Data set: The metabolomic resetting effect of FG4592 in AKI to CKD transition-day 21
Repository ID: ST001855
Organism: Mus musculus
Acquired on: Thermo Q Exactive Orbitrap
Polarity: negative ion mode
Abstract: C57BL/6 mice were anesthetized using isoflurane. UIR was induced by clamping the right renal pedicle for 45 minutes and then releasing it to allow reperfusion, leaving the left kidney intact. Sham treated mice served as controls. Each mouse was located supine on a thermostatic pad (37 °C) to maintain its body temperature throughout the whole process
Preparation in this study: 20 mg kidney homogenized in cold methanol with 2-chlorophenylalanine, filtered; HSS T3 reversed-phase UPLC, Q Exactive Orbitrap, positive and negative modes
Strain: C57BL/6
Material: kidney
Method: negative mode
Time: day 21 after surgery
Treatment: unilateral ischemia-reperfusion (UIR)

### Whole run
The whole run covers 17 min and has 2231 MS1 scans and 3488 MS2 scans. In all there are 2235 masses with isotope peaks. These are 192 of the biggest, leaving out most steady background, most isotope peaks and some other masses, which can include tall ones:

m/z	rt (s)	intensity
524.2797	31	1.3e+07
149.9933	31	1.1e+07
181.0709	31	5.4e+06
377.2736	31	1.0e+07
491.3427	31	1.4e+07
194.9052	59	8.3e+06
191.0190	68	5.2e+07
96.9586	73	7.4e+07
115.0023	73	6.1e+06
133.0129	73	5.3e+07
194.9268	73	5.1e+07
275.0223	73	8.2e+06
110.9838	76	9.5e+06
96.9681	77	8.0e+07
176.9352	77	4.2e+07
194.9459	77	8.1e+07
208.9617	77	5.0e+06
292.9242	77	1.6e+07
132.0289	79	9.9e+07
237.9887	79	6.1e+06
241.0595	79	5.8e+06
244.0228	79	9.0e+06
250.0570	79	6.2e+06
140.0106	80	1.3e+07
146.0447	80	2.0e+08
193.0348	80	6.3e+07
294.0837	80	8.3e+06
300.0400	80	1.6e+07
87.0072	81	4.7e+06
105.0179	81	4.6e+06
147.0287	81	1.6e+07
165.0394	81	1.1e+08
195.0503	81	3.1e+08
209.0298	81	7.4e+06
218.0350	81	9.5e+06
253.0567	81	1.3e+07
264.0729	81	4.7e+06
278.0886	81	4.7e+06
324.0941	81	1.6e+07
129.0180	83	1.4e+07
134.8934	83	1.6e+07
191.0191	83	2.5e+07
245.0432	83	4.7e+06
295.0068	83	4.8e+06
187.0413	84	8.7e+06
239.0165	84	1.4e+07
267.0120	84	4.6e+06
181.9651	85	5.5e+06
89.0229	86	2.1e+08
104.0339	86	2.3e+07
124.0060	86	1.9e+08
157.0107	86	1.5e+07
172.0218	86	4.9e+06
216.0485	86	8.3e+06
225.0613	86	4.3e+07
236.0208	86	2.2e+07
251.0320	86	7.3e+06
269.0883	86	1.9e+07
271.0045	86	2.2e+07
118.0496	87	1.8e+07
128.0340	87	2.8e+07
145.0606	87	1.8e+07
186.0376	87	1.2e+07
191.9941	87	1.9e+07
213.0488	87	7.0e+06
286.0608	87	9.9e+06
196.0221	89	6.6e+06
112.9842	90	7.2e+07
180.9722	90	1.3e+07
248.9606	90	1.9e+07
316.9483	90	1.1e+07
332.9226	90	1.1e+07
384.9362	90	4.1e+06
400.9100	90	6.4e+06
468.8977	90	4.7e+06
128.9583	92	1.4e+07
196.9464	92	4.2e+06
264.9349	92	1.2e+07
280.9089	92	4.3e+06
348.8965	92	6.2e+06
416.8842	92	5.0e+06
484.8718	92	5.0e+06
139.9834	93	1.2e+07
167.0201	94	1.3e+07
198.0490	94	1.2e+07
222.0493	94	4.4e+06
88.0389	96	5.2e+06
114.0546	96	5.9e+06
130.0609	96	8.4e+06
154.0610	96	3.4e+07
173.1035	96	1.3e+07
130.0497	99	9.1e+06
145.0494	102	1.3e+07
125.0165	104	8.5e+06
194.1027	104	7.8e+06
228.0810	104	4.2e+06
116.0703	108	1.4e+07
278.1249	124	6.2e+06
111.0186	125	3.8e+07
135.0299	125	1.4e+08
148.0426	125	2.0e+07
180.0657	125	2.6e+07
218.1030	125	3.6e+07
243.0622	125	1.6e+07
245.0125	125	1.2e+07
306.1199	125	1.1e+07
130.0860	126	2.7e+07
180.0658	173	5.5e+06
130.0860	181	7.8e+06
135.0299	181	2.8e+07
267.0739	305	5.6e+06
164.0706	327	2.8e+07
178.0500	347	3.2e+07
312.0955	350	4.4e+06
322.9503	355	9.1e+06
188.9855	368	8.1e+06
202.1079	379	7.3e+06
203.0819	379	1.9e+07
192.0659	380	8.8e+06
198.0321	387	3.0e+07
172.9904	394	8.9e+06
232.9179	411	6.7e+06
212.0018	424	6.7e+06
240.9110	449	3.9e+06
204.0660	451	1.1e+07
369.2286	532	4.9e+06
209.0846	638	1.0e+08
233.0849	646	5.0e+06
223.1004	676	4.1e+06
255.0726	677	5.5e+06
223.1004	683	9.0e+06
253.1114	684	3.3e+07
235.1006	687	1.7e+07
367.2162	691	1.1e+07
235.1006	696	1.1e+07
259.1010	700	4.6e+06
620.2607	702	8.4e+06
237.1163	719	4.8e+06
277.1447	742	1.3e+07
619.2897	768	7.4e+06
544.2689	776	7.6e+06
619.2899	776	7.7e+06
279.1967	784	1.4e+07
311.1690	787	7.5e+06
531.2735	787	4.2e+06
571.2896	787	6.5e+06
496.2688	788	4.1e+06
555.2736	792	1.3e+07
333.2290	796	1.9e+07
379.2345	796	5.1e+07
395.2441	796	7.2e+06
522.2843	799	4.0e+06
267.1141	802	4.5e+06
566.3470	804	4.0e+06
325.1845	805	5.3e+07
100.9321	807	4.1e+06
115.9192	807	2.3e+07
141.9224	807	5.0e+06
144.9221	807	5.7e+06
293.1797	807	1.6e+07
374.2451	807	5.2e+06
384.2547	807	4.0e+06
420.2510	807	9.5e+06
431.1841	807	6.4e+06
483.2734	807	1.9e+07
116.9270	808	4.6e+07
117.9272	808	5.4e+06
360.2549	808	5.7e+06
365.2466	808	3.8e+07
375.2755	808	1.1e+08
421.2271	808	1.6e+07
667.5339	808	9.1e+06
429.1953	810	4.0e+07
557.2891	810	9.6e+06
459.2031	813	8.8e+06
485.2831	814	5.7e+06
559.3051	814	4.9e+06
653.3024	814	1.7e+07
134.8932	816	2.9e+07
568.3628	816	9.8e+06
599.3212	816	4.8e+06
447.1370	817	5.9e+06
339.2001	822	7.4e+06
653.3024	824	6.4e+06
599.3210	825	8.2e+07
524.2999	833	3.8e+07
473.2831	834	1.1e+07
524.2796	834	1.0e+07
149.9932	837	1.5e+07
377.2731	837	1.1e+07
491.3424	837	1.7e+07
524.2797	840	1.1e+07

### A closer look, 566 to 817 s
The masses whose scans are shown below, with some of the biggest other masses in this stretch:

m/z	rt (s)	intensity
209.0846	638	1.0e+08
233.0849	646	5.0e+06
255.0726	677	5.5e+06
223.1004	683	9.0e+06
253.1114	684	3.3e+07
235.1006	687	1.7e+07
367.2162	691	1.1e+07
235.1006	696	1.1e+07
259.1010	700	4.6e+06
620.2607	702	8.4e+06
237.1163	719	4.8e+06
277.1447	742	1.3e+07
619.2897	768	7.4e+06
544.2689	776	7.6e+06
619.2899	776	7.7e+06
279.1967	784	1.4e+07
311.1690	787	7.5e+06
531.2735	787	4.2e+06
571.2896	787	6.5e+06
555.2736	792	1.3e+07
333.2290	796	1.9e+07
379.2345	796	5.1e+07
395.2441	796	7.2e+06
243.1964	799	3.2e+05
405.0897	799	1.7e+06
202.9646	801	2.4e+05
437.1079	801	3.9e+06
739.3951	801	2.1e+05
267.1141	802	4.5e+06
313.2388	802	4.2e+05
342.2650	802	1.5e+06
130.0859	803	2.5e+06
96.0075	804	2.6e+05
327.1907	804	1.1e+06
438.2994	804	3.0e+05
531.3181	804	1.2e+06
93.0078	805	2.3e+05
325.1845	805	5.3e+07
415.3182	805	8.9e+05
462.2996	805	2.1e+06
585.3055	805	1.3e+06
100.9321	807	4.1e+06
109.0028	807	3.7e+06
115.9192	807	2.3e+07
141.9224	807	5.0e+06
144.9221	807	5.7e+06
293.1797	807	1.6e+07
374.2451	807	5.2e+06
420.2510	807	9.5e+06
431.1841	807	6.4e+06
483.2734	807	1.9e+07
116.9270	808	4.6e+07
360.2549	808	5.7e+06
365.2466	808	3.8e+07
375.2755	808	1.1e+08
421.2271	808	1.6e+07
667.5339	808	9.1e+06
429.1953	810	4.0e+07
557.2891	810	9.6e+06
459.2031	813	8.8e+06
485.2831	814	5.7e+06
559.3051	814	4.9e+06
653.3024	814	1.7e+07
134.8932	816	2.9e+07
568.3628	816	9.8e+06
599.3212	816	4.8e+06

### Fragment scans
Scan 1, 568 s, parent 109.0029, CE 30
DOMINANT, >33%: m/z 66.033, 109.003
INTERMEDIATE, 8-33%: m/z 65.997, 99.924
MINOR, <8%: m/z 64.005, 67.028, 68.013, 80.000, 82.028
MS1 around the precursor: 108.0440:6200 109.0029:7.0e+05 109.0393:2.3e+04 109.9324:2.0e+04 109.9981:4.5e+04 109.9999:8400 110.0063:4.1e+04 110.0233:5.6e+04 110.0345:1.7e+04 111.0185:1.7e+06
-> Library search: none. No formula scored well. Losses from the precursor: HNCO to 65.997.

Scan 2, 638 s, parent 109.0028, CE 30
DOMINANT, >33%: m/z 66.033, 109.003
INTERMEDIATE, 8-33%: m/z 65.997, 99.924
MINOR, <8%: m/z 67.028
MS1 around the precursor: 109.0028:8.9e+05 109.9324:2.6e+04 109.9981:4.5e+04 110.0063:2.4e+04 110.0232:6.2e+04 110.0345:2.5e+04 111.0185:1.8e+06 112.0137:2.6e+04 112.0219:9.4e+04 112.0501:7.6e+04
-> Ion formula probably C4HN2O2-. Possibly formed in the source.

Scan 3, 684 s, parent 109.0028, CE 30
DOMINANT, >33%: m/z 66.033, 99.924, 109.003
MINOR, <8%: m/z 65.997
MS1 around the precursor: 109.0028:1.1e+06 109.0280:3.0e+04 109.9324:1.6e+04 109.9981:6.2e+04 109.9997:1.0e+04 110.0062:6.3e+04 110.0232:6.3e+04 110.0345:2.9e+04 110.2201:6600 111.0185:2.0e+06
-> Ion formula probably C4HN2O2-. Possibly formed in the source.

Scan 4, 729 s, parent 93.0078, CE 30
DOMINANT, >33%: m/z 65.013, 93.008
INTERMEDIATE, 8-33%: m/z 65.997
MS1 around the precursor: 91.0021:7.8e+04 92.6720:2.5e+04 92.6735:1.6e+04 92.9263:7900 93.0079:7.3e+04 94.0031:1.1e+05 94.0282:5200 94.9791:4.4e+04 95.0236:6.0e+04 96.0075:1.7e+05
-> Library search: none. No formula scored well. Losses from the precursor: HCN to 65.997, CO to 65.013.

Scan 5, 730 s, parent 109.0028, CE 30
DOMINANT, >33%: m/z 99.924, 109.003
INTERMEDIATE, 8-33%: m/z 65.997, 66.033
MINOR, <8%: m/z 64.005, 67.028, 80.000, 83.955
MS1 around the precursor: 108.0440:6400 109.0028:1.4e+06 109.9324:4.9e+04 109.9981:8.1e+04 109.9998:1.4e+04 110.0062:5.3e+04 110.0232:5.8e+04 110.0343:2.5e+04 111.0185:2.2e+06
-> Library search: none. No formula scored well. Losses from the precursor: HNCO to 65.997.

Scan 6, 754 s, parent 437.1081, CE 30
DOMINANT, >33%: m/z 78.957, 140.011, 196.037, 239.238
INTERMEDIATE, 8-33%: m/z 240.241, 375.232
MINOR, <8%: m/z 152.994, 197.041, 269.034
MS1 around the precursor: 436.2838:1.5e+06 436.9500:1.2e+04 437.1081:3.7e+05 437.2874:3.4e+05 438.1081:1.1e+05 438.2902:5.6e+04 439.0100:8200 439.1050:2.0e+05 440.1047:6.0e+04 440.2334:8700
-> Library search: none. Tentative formulas, best first: C20H22ClN2O7-, score 0.14.

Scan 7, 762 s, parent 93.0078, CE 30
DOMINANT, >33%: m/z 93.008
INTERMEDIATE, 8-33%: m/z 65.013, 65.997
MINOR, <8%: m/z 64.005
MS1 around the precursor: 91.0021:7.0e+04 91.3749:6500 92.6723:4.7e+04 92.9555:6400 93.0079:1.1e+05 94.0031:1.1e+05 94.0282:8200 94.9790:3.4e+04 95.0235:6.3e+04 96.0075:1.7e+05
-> Likely formula C4H2N2O ([M-H]-, ion C4HN2O-). (p = 0.98).
Peaks:
  65.013: C3HN2- (CO lost)
  65.997: C3NO- (HCN lost)
  93.008: precursor
Structure candidates for C4H2N2O [M-H]-, most likely first:
  2-(hydroxymethylidene)propanedinitrile, N#CC(C#N)=CO (0.32)
  not listed (0.68)

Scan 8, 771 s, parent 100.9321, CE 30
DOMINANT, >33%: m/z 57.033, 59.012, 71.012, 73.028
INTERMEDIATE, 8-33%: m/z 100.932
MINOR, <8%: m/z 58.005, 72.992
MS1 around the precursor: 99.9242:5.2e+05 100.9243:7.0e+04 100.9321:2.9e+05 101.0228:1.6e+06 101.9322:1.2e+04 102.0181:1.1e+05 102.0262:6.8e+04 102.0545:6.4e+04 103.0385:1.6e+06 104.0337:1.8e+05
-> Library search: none. No formula scored well. The spectrum may be mixed.

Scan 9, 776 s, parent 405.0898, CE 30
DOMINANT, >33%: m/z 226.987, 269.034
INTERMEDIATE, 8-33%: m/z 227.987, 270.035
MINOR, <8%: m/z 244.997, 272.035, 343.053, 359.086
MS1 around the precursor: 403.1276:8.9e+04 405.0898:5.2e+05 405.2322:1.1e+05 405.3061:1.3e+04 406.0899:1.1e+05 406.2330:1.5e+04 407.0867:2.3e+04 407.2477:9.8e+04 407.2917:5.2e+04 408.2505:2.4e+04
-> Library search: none. Tentative formulas, best first: C19H15F2N2O6-, score 0.09.

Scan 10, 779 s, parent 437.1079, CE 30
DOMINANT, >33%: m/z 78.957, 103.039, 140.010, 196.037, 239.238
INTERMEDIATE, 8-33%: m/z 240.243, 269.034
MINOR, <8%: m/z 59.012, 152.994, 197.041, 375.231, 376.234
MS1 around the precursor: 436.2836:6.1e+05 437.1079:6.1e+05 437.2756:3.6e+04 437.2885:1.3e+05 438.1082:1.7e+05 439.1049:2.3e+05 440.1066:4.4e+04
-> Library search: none. No formula scored well. By mass alone: 103.039 C4H7O3-, 59.012 C2H3O2-.

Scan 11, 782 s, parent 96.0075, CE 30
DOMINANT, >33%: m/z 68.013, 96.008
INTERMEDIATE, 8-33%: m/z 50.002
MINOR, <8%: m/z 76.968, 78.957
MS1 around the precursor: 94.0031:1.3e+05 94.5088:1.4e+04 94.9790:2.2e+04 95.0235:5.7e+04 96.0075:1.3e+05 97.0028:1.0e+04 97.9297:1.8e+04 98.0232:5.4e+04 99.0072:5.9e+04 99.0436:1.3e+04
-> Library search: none. No formula scored well. Losses from the precursor: CO to 68.013, CH2O2 to 50.002. By mass alone: 68.013 C3H2NO-.

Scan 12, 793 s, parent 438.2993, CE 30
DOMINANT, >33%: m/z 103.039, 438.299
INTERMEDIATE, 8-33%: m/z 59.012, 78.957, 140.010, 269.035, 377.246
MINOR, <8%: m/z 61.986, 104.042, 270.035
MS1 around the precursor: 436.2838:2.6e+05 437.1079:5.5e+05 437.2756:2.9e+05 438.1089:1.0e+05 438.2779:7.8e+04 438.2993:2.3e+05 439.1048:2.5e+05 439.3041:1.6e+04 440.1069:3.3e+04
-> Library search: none. Tentative formulas, best first: C21H45NO6P-, score 0.35. By mass alone: 103.039 C4H7O3-, 59.012 C2H3O2-.

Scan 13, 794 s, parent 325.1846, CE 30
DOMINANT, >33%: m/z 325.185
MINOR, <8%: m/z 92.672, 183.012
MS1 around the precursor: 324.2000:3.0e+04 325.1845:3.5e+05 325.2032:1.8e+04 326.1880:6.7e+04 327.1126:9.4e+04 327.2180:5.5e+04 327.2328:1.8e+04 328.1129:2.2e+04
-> Composition C18H29O3S-; not identified further. A better scan would help confirm this.

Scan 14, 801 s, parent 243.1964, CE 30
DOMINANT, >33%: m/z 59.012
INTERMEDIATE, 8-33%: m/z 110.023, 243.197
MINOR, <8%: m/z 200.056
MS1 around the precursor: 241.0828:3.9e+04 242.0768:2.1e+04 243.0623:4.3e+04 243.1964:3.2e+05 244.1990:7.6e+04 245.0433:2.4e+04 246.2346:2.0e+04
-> Tentatively hydroxytetradecanoate, CCCCCCCCCCCC(O)CC(=O)O or a related isomer (C14H28O3, [M-H]-). (p = 0.62).
Peaks:
  59.012: C2H3O2-
  243.197: precursor

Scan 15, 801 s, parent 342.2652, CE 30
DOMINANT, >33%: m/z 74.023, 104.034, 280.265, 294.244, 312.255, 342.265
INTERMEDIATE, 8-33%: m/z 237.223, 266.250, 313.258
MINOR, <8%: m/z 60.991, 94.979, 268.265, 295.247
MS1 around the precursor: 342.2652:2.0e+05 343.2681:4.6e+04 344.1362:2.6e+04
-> Likely Ser-C16:0, CCCCCCCCCCCCCCCC(=O)NC(CO)C(=O)O or a close isomer (C19H37NO4, [M-H]-). (p = 0.86). Class: Carboxylic acids and derivatives.
Peaks:
  60.991: CHO3-
  74.023: C2H4NO2-
  104.034: C3H6NO3-
  237.223: C16H29O-
  268.265: C17H34NO- (C2H2O3 lost)
  280.265: C18H34NO- (CH2O3 lost)
  294.244: C18H32NO2- (CH4O2 lost)
  312.255: C18H34NO3- (CH2O lost)
  342.265: precursor

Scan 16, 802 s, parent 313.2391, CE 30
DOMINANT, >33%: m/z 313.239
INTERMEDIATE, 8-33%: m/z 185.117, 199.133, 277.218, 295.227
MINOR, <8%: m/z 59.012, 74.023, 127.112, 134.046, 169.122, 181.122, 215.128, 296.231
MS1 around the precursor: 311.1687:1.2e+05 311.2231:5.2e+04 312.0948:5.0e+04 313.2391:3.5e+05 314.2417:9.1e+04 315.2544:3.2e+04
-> Likely formula C18H34O4 ([M-H]-, ion C18H33O4-). (p = 0.99).
Peaks:
  59.012: C2H3O2-
  127.112: C8H15O-
  169.122: C10H17O2-
  181.122: C11H17O2-
  185.117: C10H17O3-
  199.133: C11H19O3-
  215.128: C11H19O4- (C7H14 lost)
  277.218: C18H29O2- (2 H2O lost)
  295.227: C18H31O3- (H2O lost)
  313.239: precursor
Structure candidates for C18H34O4 [M-H]-, most likely first:
  CCCCCCC1OC1C(O)CCCCCCCCC(=O)O (in silico) (0.15)
  8-[3-(1-hydroxyoctyl)oxiran-2-yl]octanoic acid, CCCCCCCC(O)C1OC1CCCCCCCC(=O)O (0.03)
  not listed (0.82)

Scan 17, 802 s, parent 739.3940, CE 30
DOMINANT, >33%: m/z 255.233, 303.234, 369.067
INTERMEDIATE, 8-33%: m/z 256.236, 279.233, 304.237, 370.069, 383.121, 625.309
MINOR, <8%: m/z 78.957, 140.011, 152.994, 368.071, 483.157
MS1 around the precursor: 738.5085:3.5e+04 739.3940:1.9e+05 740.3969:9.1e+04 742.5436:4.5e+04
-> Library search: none. Tentative formulas, best first: C42H60O9P-, score 0.40.

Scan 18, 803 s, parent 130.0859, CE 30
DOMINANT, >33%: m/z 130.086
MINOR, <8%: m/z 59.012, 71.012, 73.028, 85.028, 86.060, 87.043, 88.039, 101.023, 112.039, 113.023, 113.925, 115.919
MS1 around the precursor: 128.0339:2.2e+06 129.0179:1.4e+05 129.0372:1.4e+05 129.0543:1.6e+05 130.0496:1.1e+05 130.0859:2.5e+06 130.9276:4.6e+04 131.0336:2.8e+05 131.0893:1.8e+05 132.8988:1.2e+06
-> Likely formula C6H13NO2 ([M-H]-, ion C6H12NO2-).

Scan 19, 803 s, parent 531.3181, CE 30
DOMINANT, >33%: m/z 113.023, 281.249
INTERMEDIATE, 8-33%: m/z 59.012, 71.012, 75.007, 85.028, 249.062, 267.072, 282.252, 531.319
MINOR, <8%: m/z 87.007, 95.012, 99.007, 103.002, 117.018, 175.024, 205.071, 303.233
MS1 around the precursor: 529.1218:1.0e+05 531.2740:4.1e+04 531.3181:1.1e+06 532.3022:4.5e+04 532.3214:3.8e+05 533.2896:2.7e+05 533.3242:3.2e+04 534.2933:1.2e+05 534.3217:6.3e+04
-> Likely formula C27H48O10 ([M-H]-, ion C27H47O10-). (p = 0.95).
Peaks:
  59.012: C2H3O2-
  71.012: C3H3O2-
  75.007: C2H3O3-
  85.028: C4H5O2-
  87.007: C3H3O3-
  95.012: C5H3O2-
  99.007: C4H3O3-
  103.002: C3H3O4-
  113.023: C5H5O3-
  117.018: C4H5O4-
  175.024: C6H7O6-
  205.071: C8H13O6-
  249.062: C9H13O8-
  267.072: C9H15O9-
  281.249: C18H33O2-
  303.233: C20H31O2-
  531.319: precursor
Structure candidates for C27H48O10 [M-H]-, most likely first:
  CCCCCCCCC=CCCCCCCCC(=O)OCC(O)COC1OC(C(=O)O)C(O)C(O)C1O (in silico) (0.08)
  CCCCCCCCC=CCCCCCCCC(=O)OCC(CO)OC1OC(C(=O)O)C(O)C(O)C1O (in silico) (0.05)
  CCCCCCCCC=CCCCCCCCC(=O)OC(CO)COC1OC(C(=O)O)C(O)C(O)C1O (in silico) (0.04)
  not listed (0.83)

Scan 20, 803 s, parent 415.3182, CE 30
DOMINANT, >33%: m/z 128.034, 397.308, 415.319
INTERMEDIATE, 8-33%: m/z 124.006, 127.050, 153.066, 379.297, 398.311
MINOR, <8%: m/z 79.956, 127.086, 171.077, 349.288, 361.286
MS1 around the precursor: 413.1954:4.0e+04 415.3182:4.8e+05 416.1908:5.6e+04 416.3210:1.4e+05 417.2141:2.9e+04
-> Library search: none. No formula scored well. Losses from the precursor: H2O to 397.308, 2 H2O to 379.297.

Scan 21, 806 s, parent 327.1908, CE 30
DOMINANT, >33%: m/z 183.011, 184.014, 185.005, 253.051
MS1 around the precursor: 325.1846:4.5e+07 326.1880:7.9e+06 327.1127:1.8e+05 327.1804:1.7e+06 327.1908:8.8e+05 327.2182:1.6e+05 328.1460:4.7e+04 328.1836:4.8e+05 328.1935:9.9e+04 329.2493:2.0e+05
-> Ion formula probably C18H29O3S-. The selected precursor is its M+2 isotope peak. The spectrum may be mixed.

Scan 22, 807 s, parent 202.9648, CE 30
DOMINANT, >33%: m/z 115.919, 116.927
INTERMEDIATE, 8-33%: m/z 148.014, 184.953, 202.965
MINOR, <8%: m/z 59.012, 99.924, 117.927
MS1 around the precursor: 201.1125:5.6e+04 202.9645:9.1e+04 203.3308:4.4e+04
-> Likely inorganic or metal-containing ion. (p = 0.80)

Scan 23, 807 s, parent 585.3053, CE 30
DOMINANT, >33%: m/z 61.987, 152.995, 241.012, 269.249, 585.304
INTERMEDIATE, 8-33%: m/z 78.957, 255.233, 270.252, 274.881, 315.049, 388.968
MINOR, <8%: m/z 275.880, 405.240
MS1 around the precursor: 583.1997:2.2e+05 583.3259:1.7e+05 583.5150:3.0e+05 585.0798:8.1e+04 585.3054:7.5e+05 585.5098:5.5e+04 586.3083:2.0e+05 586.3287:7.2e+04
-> Level 3: LPI 17:0 | C26H51O12P | [M-H]-.
Peaks:
  78.957: O3P-
  152.995: C3H6O5P-
  255.233: C16H31O2-
  269.249: C17H33O2-
  405.240: C20H38O6P-
  585.304: precursor

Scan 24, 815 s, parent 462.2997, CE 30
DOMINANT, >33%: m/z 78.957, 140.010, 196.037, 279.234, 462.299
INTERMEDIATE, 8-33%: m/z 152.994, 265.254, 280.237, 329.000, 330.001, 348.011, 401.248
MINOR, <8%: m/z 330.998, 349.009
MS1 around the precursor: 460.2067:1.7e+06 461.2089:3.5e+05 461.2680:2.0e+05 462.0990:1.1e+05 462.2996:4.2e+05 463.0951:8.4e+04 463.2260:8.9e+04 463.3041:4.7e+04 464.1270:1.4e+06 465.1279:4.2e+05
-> Composition C23H45NO6P-; not identified further. (p = 0.96). Class: Glycerophospholipids. A better scan would help confirm this.
Peaks:
  78.957: O3P-
  140.010: C2H7NO4P-
  152.994: C3H6O5P-
  265.254: C18H33O-
  279.234: C18H31O2-
  462.299: precursor

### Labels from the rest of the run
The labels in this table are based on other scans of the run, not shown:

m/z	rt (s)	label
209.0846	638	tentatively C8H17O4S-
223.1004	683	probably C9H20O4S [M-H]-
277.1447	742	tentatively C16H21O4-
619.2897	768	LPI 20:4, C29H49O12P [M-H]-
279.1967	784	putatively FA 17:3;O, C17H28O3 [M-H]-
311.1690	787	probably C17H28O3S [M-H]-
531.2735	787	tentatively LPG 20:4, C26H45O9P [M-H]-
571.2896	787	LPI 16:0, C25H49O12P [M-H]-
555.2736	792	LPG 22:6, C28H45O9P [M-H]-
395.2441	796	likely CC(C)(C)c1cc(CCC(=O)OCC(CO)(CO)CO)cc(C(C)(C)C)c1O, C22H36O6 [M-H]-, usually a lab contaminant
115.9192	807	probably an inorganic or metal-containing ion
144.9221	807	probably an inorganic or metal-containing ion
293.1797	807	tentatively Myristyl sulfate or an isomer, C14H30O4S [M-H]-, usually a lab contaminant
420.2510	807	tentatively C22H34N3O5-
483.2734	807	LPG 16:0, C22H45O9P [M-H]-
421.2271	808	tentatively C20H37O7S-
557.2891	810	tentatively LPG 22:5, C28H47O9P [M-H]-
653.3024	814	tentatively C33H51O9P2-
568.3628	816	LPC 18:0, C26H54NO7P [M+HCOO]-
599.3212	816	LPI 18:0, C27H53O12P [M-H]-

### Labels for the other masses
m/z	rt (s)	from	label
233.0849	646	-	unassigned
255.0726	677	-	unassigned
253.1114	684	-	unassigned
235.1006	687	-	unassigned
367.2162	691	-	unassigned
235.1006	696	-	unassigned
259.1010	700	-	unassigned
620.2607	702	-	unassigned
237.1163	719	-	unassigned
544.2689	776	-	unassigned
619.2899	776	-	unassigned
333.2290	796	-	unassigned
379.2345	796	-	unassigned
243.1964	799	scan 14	tentatively hydroxytetradecanoate or an isomer, C14H28O3 [M-H]-
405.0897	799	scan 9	unassigned
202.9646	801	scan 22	probably an inorganic or metal-containing ion
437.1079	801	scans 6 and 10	unassigned
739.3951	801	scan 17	unassigned
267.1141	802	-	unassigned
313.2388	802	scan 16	probably C18H34O4 [M-H]-
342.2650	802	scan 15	likely Ser-C16:0 or an isomer, C19H37NO4 [M-H]-
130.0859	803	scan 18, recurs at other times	probably C6H13NO2 [M-H]- (perhaps background, or a peak's tail)
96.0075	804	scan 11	unassigned
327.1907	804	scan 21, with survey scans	probably an isotope peak of 325.1845
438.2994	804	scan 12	unassigned
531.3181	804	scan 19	probably C27H48O10 [M-H]-
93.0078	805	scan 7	probably C4H2N2O [M-H]-
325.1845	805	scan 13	probably C18H29O3S-
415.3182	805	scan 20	unassigned
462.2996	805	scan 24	probably C23H45NO6P-
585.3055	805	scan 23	LPI 17:0, C26H51O12P [M-H]-
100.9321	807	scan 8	unassigned
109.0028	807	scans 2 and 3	tentatively C4HN2O2-
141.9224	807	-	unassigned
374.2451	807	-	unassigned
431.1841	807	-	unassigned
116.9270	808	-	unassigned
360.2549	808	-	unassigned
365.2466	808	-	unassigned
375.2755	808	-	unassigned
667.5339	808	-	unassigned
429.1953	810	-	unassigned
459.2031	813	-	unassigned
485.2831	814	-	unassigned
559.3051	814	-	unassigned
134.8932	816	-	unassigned